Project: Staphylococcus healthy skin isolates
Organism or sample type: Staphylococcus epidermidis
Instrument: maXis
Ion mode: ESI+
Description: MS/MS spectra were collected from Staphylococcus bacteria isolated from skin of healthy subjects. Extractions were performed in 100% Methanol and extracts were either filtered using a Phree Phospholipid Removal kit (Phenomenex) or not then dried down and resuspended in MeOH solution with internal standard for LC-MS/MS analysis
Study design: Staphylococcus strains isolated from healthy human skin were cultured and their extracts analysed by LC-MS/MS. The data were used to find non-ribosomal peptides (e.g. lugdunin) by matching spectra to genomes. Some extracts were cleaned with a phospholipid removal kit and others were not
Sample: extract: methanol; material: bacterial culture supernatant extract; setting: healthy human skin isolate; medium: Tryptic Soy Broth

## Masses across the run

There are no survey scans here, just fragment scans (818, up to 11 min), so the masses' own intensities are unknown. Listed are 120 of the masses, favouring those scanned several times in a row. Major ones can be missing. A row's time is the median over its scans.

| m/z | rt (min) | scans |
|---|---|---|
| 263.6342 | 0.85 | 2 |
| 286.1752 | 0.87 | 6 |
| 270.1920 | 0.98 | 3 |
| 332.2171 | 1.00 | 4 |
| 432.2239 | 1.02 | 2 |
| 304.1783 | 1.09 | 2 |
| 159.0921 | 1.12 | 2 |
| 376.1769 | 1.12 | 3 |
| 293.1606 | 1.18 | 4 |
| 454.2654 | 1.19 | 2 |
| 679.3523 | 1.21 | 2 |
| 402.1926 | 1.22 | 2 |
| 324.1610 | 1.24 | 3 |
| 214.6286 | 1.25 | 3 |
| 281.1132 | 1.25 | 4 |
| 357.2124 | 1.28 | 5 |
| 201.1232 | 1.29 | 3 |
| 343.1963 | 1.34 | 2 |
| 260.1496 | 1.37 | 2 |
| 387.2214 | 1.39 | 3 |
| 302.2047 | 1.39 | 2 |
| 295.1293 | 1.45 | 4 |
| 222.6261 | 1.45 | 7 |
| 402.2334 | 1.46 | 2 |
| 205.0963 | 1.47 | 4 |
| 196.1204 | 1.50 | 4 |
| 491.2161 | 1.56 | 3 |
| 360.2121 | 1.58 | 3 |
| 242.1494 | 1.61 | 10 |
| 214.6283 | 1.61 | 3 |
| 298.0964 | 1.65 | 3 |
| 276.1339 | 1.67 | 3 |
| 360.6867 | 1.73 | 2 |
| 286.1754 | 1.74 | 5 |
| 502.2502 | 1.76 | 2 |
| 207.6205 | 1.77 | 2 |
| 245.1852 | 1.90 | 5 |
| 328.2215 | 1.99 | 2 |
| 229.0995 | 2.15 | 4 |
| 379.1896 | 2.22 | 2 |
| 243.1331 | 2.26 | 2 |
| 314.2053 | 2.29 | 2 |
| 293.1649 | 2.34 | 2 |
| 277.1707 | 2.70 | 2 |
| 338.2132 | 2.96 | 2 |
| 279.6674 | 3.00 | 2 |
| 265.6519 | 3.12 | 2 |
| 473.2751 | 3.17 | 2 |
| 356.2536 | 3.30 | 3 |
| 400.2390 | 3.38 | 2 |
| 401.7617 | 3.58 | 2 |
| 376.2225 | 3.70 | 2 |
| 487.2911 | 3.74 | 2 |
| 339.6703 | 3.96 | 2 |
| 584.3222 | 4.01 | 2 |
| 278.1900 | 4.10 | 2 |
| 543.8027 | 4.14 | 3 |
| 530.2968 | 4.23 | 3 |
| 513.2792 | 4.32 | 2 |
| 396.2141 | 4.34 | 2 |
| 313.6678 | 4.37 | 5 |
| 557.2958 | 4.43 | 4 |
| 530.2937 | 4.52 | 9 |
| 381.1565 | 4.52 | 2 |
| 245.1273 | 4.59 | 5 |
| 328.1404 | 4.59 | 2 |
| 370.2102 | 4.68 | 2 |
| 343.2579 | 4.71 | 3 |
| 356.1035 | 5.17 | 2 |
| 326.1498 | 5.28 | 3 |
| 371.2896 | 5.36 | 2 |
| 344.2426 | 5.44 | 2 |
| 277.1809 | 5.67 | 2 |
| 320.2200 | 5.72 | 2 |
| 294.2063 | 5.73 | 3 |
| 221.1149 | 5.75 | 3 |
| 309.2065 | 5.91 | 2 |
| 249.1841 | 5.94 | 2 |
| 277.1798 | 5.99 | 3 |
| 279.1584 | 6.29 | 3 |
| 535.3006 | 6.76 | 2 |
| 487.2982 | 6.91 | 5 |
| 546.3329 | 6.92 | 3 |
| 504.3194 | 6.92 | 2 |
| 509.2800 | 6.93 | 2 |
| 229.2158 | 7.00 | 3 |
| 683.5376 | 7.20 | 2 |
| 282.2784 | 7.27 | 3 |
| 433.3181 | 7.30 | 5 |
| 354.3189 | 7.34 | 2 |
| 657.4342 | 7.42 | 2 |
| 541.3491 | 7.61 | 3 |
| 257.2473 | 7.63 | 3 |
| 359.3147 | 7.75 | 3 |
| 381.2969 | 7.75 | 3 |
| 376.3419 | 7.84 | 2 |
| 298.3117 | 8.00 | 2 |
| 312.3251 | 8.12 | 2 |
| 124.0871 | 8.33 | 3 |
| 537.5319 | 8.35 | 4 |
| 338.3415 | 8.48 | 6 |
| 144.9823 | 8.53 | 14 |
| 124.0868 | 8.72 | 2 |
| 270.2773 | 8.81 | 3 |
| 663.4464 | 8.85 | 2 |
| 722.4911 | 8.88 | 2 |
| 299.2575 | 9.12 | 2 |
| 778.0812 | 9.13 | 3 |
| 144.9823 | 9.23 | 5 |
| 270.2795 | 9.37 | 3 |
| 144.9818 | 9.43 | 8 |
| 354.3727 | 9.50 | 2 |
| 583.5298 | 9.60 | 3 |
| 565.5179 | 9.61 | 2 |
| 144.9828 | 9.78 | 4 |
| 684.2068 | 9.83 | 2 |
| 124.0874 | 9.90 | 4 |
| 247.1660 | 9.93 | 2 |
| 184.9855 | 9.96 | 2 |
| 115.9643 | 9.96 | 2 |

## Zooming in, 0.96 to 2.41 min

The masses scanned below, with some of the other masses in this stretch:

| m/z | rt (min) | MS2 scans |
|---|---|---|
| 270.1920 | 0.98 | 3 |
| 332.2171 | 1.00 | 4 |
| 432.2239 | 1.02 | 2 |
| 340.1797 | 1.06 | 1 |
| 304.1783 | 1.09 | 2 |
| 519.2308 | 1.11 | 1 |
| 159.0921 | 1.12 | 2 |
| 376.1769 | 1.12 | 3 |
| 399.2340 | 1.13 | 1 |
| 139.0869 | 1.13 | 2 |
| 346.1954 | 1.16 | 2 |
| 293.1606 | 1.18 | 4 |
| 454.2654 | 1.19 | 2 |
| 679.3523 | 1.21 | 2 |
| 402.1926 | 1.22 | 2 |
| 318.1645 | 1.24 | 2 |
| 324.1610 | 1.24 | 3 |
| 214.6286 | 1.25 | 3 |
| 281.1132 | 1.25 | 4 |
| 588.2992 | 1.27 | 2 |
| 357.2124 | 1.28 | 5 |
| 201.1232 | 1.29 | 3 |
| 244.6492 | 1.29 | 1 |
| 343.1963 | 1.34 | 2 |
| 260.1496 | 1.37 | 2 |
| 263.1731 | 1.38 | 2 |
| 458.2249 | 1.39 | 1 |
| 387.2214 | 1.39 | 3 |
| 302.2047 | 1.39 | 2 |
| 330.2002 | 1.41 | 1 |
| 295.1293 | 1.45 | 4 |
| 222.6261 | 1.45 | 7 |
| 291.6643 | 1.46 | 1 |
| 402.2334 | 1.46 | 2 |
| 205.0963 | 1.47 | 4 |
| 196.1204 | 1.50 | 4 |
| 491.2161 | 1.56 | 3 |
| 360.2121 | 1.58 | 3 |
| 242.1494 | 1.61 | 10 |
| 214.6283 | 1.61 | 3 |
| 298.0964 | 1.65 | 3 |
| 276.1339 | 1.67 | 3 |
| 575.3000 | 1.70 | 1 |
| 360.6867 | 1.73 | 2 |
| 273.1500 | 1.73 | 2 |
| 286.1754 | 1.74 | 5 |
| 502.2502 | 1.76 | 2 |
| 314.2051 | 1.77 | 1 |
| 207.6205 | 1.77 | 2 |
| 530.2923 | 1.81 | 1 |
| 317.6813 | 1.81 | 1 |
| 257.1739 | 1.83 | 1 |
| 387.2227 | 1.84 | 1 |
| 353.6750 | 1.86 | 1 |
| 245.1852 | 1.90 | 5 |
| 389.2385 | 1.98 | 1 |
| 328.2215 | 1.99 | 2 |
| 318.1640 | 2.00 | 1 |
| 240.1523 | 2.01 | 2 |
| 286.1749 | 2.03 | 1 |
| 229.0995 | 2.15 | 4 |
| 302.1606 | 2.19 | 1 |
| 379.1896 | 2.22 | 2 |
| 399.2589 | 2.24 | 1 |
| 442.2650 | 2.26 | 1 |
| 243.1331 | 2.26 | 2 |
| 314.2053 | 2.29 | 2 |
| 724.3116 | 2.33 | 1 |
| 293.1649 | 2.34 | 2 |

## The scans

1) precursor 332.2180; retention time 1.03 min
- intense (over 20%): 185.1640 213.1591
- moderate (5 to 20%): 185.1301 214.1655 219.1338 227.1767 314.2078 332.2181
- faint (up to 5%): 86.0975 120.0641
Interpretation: Ion C15H30N3O5+, likely [M+H]+ of C15H29N3O5; structure open. Confidence 1.00.
Possible structures for C15H29N3O5 [M+H]+ (probability):
Ile-Val-Thr, CCC(C)C(N)C(=O)NC(C(=O)NC(C(=O)O)C(C)O)C(C)C: 7%
Leu-Val-Thr, CC(C)CC(N)C(=O)NC(C(=O)NC(C(=O)O)C(C)O)C(C)C: 6%
none of these: 87%
Peak assignments:
332.2181 precursor
314.2078 C15H28N3O4+ (loss of H2O)
227.1767 C12H23N2O2+
219.1338 C9H19N2O4+
213.1591 C11H21N2O2+
185.1640 C10H21N2O+
120.0641 C4H10NO3+
86.0975 C5H12N+

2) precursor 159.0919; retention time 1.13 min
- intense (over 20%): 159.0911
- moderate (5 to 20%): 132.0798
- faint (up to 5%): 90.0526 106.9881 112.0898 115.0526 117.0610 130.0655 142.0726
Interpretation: Ion C10H11N2+, likely [M+H]+ of C10H10N2; structure open. Confidence 0.96.
Peak assignments:
159.0911 precursor
132.0798 C9H10N+ (loss of HCN)
130.0655 C9H8N+ (loss of CH3N)
115.0526 C9H7+ (loss of CH4N2)

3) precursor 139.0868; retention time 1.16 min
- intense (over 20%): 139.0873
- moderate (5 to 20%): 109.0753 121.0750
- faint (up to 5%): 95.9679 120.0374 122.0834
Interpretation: Ion C7H11N2O+, likely [M+H]+ of C7H10N2O; structure open. Confidence 0.91.
Possible structures for C7H10N2O [M+H]+ (probability):
3-(2-methyl-1H-imidazol-5-yl)prop-2-en-1-ol, Cc1ncc(C=CCO)[nH]1: 40%
3-(1H-imidazol-2-yl)but-3-en-1-ol, C=C(CCO)c1ncc[nH]1: 5%
[(2-methyl-3-pyridinyl)amino]methanol, Cc1ncccc1NCO: 5%
none of these: 50%
Peak assignments:
139.0873 precursor
121.0750 C7H9N2+ (loss of H2O)
109.0753 C6H9N2+ (loss of CH2O)

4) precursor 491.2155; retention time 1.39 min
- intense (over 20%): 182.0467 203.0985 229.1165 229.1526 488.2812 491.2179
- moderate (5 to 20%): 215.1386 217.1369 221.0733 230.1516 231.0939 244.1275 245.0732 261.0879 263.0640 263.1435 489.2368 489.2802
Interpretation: Ion C20H35N4O8S+, likely [M+H]+ of C20H34N4O8S; structure open. Confidence 0.89. Likely class: Polypeptides. This scan alone may not settle the call.
Peak assignments:
491.2179 precursor
244.1275 C10H18N3O4+
229.1526 C11H21N2O3+
221.0733 C11H13N2OS+
217.1369 C10H21N2OS+
215.1386 C10H19N2O3+
182.0467 C5H12NO4S+

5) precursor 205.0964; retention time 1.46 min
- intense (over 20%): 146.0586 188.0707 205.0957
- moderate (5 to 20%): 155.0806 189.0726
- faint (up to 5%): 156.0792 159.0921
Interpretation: Composition C11H13N2O2+; not identified further. Confidence 1.00. Likely class: Indoles and derivatives.
Peak assignments:
205.0957 precursor
188.0707 C11H10NO2+ (loss of NH3)
159.0921 C10H11N2+ (loss of CH2O2)
155.0806 C7H11N2O2+ (loss of C4H2)
146.0586 C9H8NO+ (loss of C2H5NO)

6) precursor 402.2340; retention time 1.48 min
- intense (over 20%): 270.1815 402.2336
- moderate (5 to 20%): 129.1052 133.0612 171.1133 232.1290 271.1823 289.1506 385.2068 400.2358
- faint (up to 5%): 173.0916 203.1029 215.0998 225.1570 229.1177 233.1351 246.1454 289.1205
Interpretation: Ion C17H32N5O6+, likely [M+H]+ of C17H31N5O6; structure open. Confidence 0.96. Likely class: Polypeptides.
Possible structures for C17H31N5O6 [M+H]+ (probability):
CCC(C)C(N)C(=O)NCC(=O)NC(C(=O)NC(CC(N)=O)C(=O)O)C(C)C (in silico): 7%
CC(C)CC(N)C(=O)NCC(=O)NC(C(=O)NC(CC(N)=O)C(=O)O)C(C)C (in silico): 5%
none of these: 88%
Peak assignments:
402.2336 precursor
385.2068 C17H29N4O6+ (loss of NH3)
289.1506 C11H21N4O5+
270.1815 C13H24N3O3+
246.1454 C10H20N3O4+
232.1290 C9H18N3O4+
229.1177 C10H17N2O4+
203.1029 C8H15N2O4+
173.0916 C7H13N2O3+
171.1133 C8H15N2O2+
133.0612 C4H9N2O3+

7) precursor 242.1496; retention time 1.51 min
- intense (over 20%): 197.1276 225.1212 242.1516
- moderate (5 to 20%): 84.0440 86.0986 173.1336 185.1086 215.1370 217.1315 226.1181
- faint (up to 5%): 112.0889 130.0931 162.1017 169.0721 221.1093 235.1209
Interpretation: Tentative composition C11H20N3O3+. Confidence 0.86.
Peak assignments:
242.1516 precursor
226.1181 C10H16N3O3+ (loss of CH4)
225.1212 C11H17N2O3+ (loss of NH3)
215.1370 C10H19N2O3+ (loss of HCN)
197.1276 C10H17N2O2+ (loss of CH3NO)
162.1017 C9H12N3+
84.0440 C4H6NO+

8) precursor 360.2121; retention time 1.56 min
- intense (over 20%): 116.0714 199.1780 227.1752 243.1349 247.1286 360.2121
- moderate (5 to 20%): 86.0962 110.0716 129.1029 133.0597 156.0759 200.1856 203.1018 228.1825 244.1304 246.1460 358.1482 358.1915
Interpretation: Ion C16H30N3O6+, likely [M+H]+ of C16H29N3O6; structure open. Confidence 0.95.
Possible structures for C16H29N3O6 [M+H]+ (probability):
Leu-Leu-Asp, CC(C)CC(N)C(=O)NC(CC(C)C)C(=O)NC(CC(=O)O)C(=O)O: 11%
Ile-Ile-Asp, CCC(C)C(N)C(=O)NC(C(=O)NC(CC(=O)O)C(=O)O)C(C)CC: 10%
Leu-Ile-Asp, CCC(C)C(NC(=O)C(N)CC(C)C)C(=O)NC(CC(=O)O)C(=O)O: 10%
Ile-Leu-Asp, CCC(C)C(N)C(=O)NC(CC(C)C)C(=O)NC(CC(=O)O)C(=O)O: 10%
none of these: 59%
Peak assignments:
360.2121 precursor
247.1286 C10H19N2O5+
243.1349 C11H19N2O4+
227.1752 C12H23N2O2+
203.1018 C8H15N2O4+
199.1780 C11H23N2O+
156.0759 C6H10N3O2+
133.0597 C4H9N2O3+
129.1029 C6H13N2O+
116.0714 C5H10NO2+
110.0716 C5H8N3+
86.0962 C5H12N+

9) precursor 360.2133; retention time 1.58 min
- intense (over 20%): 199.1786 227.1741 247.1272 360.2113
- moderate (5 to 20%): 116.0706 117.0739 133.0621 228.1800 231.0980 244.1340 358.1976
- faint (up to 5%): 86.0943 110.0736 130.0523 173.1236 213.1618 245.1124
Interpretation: Ion C16H30N3O6+, likely [M+H]+ of C16H29N3O6; structure open. Confidence 0.96.
Possible structures for C16H29N3O6 [M+H]+ (probability):
Leu-Leu-Asp, CC(C)CC(N)C(=O)NC(CC(C)C)C(=O)NC(CC(=O)O)C(=O)O: 11%
Ile-Ile-Asp, CCC(C)C(N)C(=O)NC(C(=O)NC(CC(=O)O)C(=O)O)C(C)CC: 10%
Leu-Ile-Asp, CCC(C)C(NC(=O)C(N)CC(C)C)C(=O)NC(CC(=O)O)C(=O)O: 10%
Ile-Leu-Asp, CCC(C)C(N)C(=O)NC(CC(C)C)C(=O)NC(CC(=O)O)C(=O)O: 10%
none of these: 59%
Peak assignments:
360.2113 precursor
247.1272 C10H19N2O5+
245.1124 C10H17N2O5+
244.1340 C15H18NO2+
231.0980 C9H15N2O5+
227.1741 C12H23N2O2+
213.1618 C11H21N2O2+
199.1786 C11H23N2O+
133.0621 C4H9N2O3+
116.0706 C5H10NO2+

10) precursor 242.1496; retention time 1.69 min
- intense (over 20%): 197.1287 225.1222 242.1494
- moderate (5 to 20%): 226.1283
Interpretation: Composition C11H20N3O3+; not identified further. Confidence 0.99. Likely class: Carboxylic acids and derivatives.
Peak assignments:
242.1494 precursor
225.1222 C11H17N2O3+ (loss of NH3)
197.1287 C10H17N2O2+ (loss of CH3NO)

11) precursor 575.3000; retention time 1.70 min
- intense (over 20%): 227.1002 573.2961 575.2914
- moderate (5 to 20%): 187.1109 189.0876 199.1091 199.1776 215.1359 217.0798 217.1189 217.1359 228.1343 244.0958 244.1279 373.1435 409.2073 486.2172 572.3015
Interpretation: No confident match or formula.

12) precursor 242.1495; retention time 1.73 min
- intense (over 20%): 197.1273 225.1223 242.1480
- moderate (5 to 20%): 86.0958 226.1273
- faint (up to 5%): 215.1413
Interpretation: Composition C11H20N3O3+; not identified further. Confidence 0.99. Likely class: Carboxylic acids and derivatives.
Peak assignments:
242.1480 precursor
225.1223 C11H17N2O3+ (loss of NH3)
215.1413 C10H19N2O3+ (loss of HCN)
197.1273 C10H17N2O2+ (loss of CH3NO)
86.0958 C5H12N+

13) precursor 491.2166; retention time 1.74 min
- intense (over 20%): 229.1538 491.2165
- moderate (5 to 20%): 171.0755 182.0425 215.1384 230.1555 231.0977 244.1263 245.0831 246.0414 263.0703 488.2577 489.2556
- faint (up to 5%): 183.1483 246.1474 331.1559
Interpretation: Ion C20H35N4O8S+, likely [M+H]+ of C20H34N4O8S; structure open. Confidence 0.92. Likely class: Polypeptides.
Possible structures for C20H34N4O8S [M+H]+ (probability):
CC(C)CC(NC(=O)C1CCCN1C(=O)C(CC(=O)O)NC(=O)C(N)CCS(C)=O)C(=O)O (in silico): 6%
CCC(C)C(NC(=O)C1CCCN1C(=O)C(CCS(C)=O)NC(=O)C(N)CC(=O)O)C(=O)O (in silico): 5%
none of these: 89%
Peak assignments:
491.2165 precursor
244.1263 C10H18N3O4+
231.0977 C9H15N2O5+
229.1538 C11H21N2O3+
215.1384 C10H19N2O3+
183.1483 C10H19N2O+
171.0755 C7H11N2O3+

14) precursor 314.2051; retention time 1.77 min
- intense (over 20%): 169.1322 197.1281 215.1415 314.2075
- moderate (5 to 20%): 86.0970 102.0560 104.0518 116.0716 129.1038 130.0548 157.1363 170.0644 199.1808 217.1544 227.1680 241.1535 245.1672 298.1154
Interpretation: Ion C15H28N3O4+, likely [M+H]+ of C15H27N3O4; structure open. This scan alone may not settle the call. Confidence 0.86.
Possible structures for C15H27N3O4 [M+H]+ (probability):
Pro-Val-Val, CC(C)C(NC(=O)C(NC(=O)C1CCCN1)C(C)C)C(=O)O: 42%
Val-Pro-Val, CC(C)C(N)C(=O)N1CCCC1C(=O)NC(C(=O)O)C(C)C: 4%
none of these: 54%
Peak assignments:
314.2075 precursor
241.1535 C12H21N2O3+ (loss of C3H7NO)
217.1544 C10H21N2O3+ (loss of C5H7NO)
199.1808 C11H23N2O+
197.1281 C10H17N2O2+
169.1322 C9H17N2O+
129.1038 C6H13N2O+
116.0716 C5H10NO2+
102.0560 C4H8NO2+
86.0970 C5H12N+

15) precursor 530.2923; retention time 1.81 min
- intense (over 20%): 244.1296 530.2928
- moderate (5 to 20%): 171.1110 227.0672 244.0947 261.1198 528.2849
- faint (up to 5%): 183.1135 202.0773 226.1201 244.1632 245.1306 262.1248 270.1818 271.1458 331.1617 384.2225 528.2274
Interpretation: [M+H]+ of C22H39N7O8; a weak lead is CCC(C)C(N)C(=O)NCC(=O)NC(C(=O)NC(CC(N)=O)C(=O)NC(CCC(N)=O)C(=O)O)C(C)C or something close to it. Confidence 0.50. Likely class: Polypeptides. This scan alone may not settle the call.
Possible structures for C22H39N7O8 [M+H]+ (probability):
CCC(C)C(N)C(=O)NCC(=O)NC(C(=O)NC(CC(N)=O)C(=O)NC(CCC(N)=O)C(=O)O)C(C)C: 16%
CC(C)CC(N)C(=O)NCC(=O)NC(C(=O)NC(CC(N)=O)C(=O)NC(CCC(N)=O)C(=O)O)C(C)C (in silico): 3%
none of these: 81%
Peak assignments:
530.2928 precursor
331.1617 C13H23N4O6+
261.1198 C9H17N4O5+
244.1632 C11H22N3O3+
183.1135 C9H15N2O2+

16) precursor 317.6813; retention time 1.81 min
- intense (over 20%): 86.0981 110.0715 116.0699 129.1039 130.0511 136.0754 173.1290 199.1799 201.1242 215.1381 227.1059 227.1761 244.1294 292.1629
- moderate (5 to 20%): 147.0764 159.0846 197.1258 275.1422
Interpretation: Small ions: 116.0699 C5H10NO2+, 86.0981 C5H12N+.

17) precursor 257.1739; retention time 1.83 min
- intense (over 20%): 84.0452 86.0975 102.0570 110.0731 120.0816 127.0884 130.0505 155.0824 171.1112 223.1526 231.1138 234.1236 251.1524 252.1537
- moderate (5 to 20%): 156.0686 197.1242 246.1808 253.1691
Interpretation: Small ions: 86.0975 C5H12N+.

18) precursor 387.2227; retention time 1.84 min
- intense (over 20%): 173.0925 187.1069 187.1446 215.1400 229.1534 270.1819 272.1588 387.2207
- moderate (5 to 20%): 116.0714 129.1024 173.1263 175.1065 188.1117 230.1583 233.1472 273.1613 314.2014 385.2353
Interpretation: Ion C17H31N4O6+, likely [M+H]+ of C17H30N4O6; structure open. Confidence 0.84.
Peak assignments:
387.2207 precursor
272.1588 C12H22N3O4+
270.1819 C13H24N3O3+
233.1472 C10H21N2O4+
229.1534 C11H21N2O3+
215.1400 C10H19N2O3+
187.1446 C9H19N2O2+
187.1069 C8H15N2O3+
175.1065 C7H15N2O3+
173.1263 C8H17N2O2+
173.0925 C7H13N2O3+
129.1024 C6H13N2O+
116.0714 C5H10NO2+

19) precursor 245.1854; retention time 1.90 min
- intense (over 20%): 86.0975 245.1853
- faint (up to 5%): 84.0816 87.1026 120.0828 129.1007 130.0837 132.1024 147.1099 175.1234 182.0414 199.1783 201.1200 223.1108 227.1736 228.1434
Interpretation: Formula C12H24N2O3, ion [M+H]+. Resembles Leucylleucine (CC(C)CC(N)C(=O)NC(CC(C)C)C(=O)O) but not peak for peak; possibly an isomer. Ambiguous: H-Leu-Ile-OH (CCC(C)C(NC(=O)C(N)CC(C)C)C(=O)O) fits too. Belongs to Organic acids and derivatives / Carboxylic acids and derivatives.
Peak assignments:
245.1853 precursor
227.1736 C12H23N2O2+ (loss of H2O)
199.1783 C11H23N2O+ (loss of CH2O2)
132.1024 C6H14NO2+
86.0975 C5H12N+

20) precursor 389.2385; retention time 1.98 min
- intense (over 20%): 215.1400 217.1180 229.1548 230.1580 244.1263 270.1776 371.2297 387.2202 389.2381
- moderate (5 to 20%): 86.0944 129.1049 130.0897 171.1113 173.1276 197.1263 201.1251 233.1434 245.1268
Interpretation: Ion C17H33N4O6+, likely [M+H]+ of C17H32N4O6; structure open. Confidence 0.86.
Peak assignments:
389.2381 precursor
371.2297 C17H31N4O5+ (loss of H2O)
244.1263 C10H18N3O4+
229.1548 C11H21N2O3+
217.1180 C9H17N2O4+
215.1400 C10H19N2O3+
173.1276 C8H17N2O2+
171.1113 C8H15N2O2+
86.0944 C5H12N+

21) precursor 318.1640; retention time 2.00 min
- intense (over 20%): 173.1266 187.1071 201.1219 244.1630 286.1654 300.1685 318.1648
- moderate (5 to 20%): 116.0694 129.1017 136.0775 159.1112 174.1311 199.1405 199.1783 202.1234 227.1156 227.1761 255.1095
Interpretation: Ion C13H24N3O6+, likely [M+H]+ of C13H23N3O6; structure open. Confidence 0.88.
Peak assignments:
318.1648 precursor
244.1630 C11H22N3O3+ (loss of C2H2O3)
227.1761 C12H23N2O2+ (loss of CHNO4)
201.1219 C9H17N2O3+
199.1783 C11H23N2O+
187.1071 C8H15N2O3+
173.1266 C8H17N2O2+
159.1112 C7H15N2O2+
129.1017 C6H13N2O+
116.0694 C5H10NO2+

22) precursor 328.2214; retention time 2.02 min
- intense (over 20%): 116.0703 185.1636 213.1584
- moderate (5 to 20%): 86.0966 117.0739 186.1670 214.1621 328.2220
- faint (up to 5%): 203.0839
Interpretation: Ion C16H30N3O4+, likely [M+H]+ of C16H29N3O4; structure open. Confidence 0.98. Likely class: Carboxylic acids and derivatives.
Possible structures for C16H29N3O4 [M+H]+ (probability):
Val-Leu-Pro, CC(C)CC(NC(=O)C(N)C(C)C)C(=O)N1CCCC1C(=O)O: 29%
Val-Ile-Pro, CCC(C)C(NC(=O)C(N)C(C)C)C(=O)N1CCCC1C(=O)O: 14%
Ile-Val-Pro, CCC(C)C(N)C(=O)NC(C(=O)N1CCCC1C(=O)O)C(C)C: 6%
Leu-Val-Pro, CC(C)CC(N)C(=O)NC(C(=O)N1CCCC1C(=O)O)C(C)C: 5%
none of these: 46%
Peak assignments:
328.2220 precursor
213.1584 C11H21N2O2+
185.1636 C10H21N2O+
116.0703 C5H10NO2+
86.0966 C5H12N+

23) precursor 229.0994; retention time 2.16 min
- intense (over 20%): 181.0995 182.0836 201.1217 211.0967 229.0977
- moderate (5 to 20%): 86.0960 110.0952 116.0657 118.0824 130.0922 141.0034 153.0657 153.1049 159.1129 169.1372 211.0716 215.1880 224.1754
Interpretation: Composition C10H17N2O2S+; not identified further. This scan alone may not settle the call.

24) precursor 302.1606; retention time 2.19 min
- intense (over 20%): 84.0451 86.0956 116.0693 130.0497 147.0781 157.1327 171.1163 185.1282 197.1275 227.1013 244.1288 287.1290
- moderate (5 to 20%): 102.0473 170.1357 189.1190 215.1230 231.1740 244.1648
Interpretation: Small ions: 116.0693 C5H10NO2+, 86.0956 C5H12N+, 84.0451 C4H6NO+.

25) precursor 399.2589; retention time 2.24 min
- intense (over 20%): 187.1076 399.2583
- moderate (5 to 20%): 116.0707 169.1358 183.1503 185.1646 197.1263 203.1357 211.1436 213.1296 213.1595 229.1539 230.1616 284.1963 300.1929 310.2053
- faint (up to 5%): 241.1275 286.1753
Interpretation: Ion C19H35N4O5+, likely [M+H]+ of C19H34N4O5; structure open. Confidence 0.87. Likely class: Polypeptides. This scan alone may not settle the call.
Peak assignments:
399.2583 precursor
300.1929 C14H26N3O4+ (loss of C5H9NO)
286.1753 C13H24N3O4+
284.1963 C14H26N3O3+
241.1275 C10H17N4O3+
229.1539 C11H21N2O3+
213.1595 C11H21N2O2+
213.1296 C15H17O+
211.1436 C11H19N2O2+
187.1076 C8H15N2O3+
185.1646 C10H21N2O+
183.1503 C10H19N2O+
116.0707 C5H10NO2+

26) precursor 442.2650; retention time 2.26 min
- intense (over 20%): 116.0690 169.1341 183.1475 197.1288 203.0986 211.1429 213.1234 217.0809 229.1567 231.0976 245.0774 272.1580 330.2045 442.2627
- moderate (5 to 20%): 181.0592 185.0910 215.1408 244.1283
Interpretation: Small ions: 116.0690 C5H10NO2+.

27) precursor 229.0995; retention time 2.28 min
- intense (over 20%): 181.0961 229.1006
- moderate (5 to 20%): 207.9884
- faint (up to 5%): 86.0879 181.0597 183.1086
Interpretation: Ion C10H17N2O2S+, likely [M+H]+ of C10H16N2O2S; structure open. Confidence 0.94. Likely class: Carboxylic acids and derivatives.
Possible structures for C10H16N2O2S [M+H]+ (probability):
cyclo(methionylpropyl), CSCCC1NC(=O)C2CCCN2C1=O: 47%
none of these: 53%
Peak assignments:
229.1006 precursor
181.0961 C9H13N2O2+ (loss of CH4S)

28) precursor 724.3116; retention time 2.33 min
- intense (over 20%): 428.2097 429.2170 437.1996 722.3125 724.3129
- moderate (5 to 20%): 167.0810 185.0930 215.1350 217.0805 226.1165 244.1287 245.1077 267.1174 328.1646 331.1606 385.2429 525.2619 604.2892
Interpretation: Tentative composition C31H46N7O13+. Confidence 0.59.
Peak assignments:
724.3129 precursor
185.0930 C8H13N2O3+
167.0810 C8H11N2O2+

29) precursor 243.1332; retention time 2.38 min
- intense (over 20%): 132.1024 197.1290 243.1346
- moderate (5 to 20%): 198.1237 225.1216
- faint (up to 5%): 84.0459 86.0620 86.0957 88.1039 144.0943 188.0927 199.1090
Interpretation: Composition C11H19N2O4+; not identified further. Confidence 1.00. Likely class: Carboxylic acids and derivatives.
Peak assignments:
243.1346 precursor
225.1216 C11H17N2O3+ (loss of H2O)
199.1090 C9H15N2O3+ (loss of C2H4O)
197.1290 C10H17N2O2+ (loss of CH2O2)
188.0927 C8H14NO4+ (loss of C3H5N)
132.1024 C6H14NO2+
86.0957 C5H12N+
84.0459 C4H6NO+

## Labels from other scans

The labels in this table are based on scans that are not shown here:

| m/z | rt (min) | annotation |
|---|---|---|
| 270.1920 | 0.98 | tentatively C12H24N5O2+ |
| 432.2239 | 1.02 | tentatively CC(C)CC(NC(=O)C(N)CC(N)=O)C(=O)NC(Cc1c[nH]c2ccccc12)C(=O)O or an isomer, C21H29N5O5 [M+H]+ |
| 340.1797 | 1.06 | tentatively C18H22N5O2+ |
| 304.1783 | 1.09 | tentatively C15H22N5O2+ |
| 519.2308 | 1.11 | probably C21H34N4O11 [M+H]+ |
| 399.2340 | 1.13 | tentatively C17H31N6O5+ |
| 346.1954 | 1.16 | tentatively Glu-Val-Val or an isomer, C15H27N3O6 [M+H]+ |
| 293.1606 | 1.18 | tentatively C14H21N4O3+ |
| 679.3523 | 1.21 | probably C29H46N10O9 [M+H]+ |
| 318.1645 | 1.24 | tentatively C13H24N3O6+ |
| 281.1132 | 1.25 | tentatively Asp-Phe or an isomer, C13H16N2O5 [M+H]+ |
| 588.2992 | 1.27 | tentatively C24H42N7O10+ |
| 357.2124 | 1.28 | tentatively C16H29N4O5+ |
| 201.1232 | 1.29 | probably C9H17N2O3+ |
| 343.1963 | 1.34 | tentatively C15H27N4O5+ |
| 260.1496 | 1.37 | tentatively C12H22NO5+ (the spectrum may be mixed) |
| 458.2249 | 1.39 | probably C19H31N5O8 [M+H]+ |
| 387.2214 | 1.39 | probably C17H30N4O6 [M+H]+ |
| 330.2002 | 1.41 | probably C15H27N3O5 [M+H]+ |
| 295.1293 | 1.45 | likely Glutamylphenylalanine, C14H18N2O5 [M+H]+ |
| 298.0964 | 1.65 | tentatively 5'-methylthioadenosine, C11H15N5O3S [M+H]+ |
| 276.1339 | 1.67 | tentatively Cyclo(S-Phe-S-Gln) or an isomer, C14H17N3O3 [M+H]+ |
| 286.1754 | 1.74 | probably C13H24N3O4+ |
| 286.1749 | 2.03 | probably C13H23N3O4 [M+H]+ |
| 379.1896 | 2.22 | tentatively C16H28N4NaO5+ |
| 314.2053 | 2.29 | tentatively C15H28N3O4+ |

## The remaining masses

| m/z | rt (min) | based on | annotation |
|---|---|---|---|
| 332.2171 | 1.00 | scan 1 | probably C15H29N3O5 [M+H]+ |
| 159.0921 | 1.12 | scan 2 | probably C10H10N2 [M+H]+ |
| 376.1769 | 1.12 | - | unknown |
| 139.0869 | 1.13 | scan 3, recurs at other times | probably C7H10N2O [M+H]+ (perhaps background, or a peak's tail) |
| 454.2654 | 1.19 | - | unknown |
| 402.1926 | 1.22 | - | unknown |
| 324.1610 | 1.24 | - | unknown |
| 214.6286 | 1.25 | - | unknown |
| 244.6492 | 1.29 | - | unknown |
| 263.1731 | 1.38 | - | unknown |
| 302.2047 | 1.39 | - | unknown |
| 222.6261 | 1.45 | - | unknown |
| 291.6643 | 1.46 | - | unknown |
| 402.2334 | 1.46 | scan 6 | probably C17H31N5O6 [M+H]+ |
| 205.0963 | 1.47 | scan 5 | C11H13N2O2+ |
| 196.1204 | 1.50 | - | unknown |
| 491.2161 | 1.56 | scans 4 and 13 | probably C20H34N4O8S [M+H]+ |
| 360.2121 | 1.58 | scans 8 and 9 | probably C16H29N3O6 [M+H]+ |
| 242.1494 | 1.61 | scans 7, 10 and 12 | tentatively C11H20N3O3+ |
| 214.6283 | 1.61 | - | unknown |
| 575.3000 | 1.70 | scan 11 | unknown |
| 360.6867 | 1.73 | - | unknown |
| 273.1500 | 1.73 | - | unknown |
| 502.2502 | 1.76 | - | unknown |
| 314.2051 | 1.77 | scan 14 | probably C15H27N3O4 [M+H]+ |
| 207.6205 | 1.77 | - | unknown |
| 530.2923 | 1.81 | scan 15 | tentatively CCC(C)C(N)C(=O)NCC(=O)NC(C(=O)NC(CC(N)=O)C(=O)NC(CCC(N)=O)C(=O)O)C(C)C or an isomer, C22H39N7O8 [M+H]+ |
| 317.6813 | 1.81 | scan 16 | unknown |
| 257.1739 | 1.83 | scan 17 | unknown |
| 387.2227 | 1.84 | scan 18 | probably C17H30N4O6 [M+H]+ |
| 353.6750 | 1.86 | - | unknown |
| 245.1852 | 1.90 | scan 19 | tentatively Leucylleucine or an isomer, C12H24N2O3 [M+H]+ |
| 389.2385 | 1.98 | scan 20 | probably C17H32N4O6 [M+H]+ |
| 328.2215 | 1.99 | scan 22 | probably C16H29N3O4 [M+H]+ |
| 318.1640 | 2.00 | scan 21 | probably C13H23N3O6 [M+H]+ |
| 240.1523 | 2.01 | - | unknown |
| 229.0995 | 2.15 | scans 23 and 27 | probably C10H16N2O2S [M+H]+ |
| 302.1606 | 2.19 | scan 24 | unknown |
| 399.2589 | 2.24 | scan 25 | probably C19H34N4O5 [M+H]+ |
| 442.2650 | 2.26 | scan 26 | unknown |
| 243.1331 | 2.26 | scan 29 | C11H19N2O4+ |
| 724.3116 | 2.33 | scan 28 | tentatively C31H46N7O13+ |
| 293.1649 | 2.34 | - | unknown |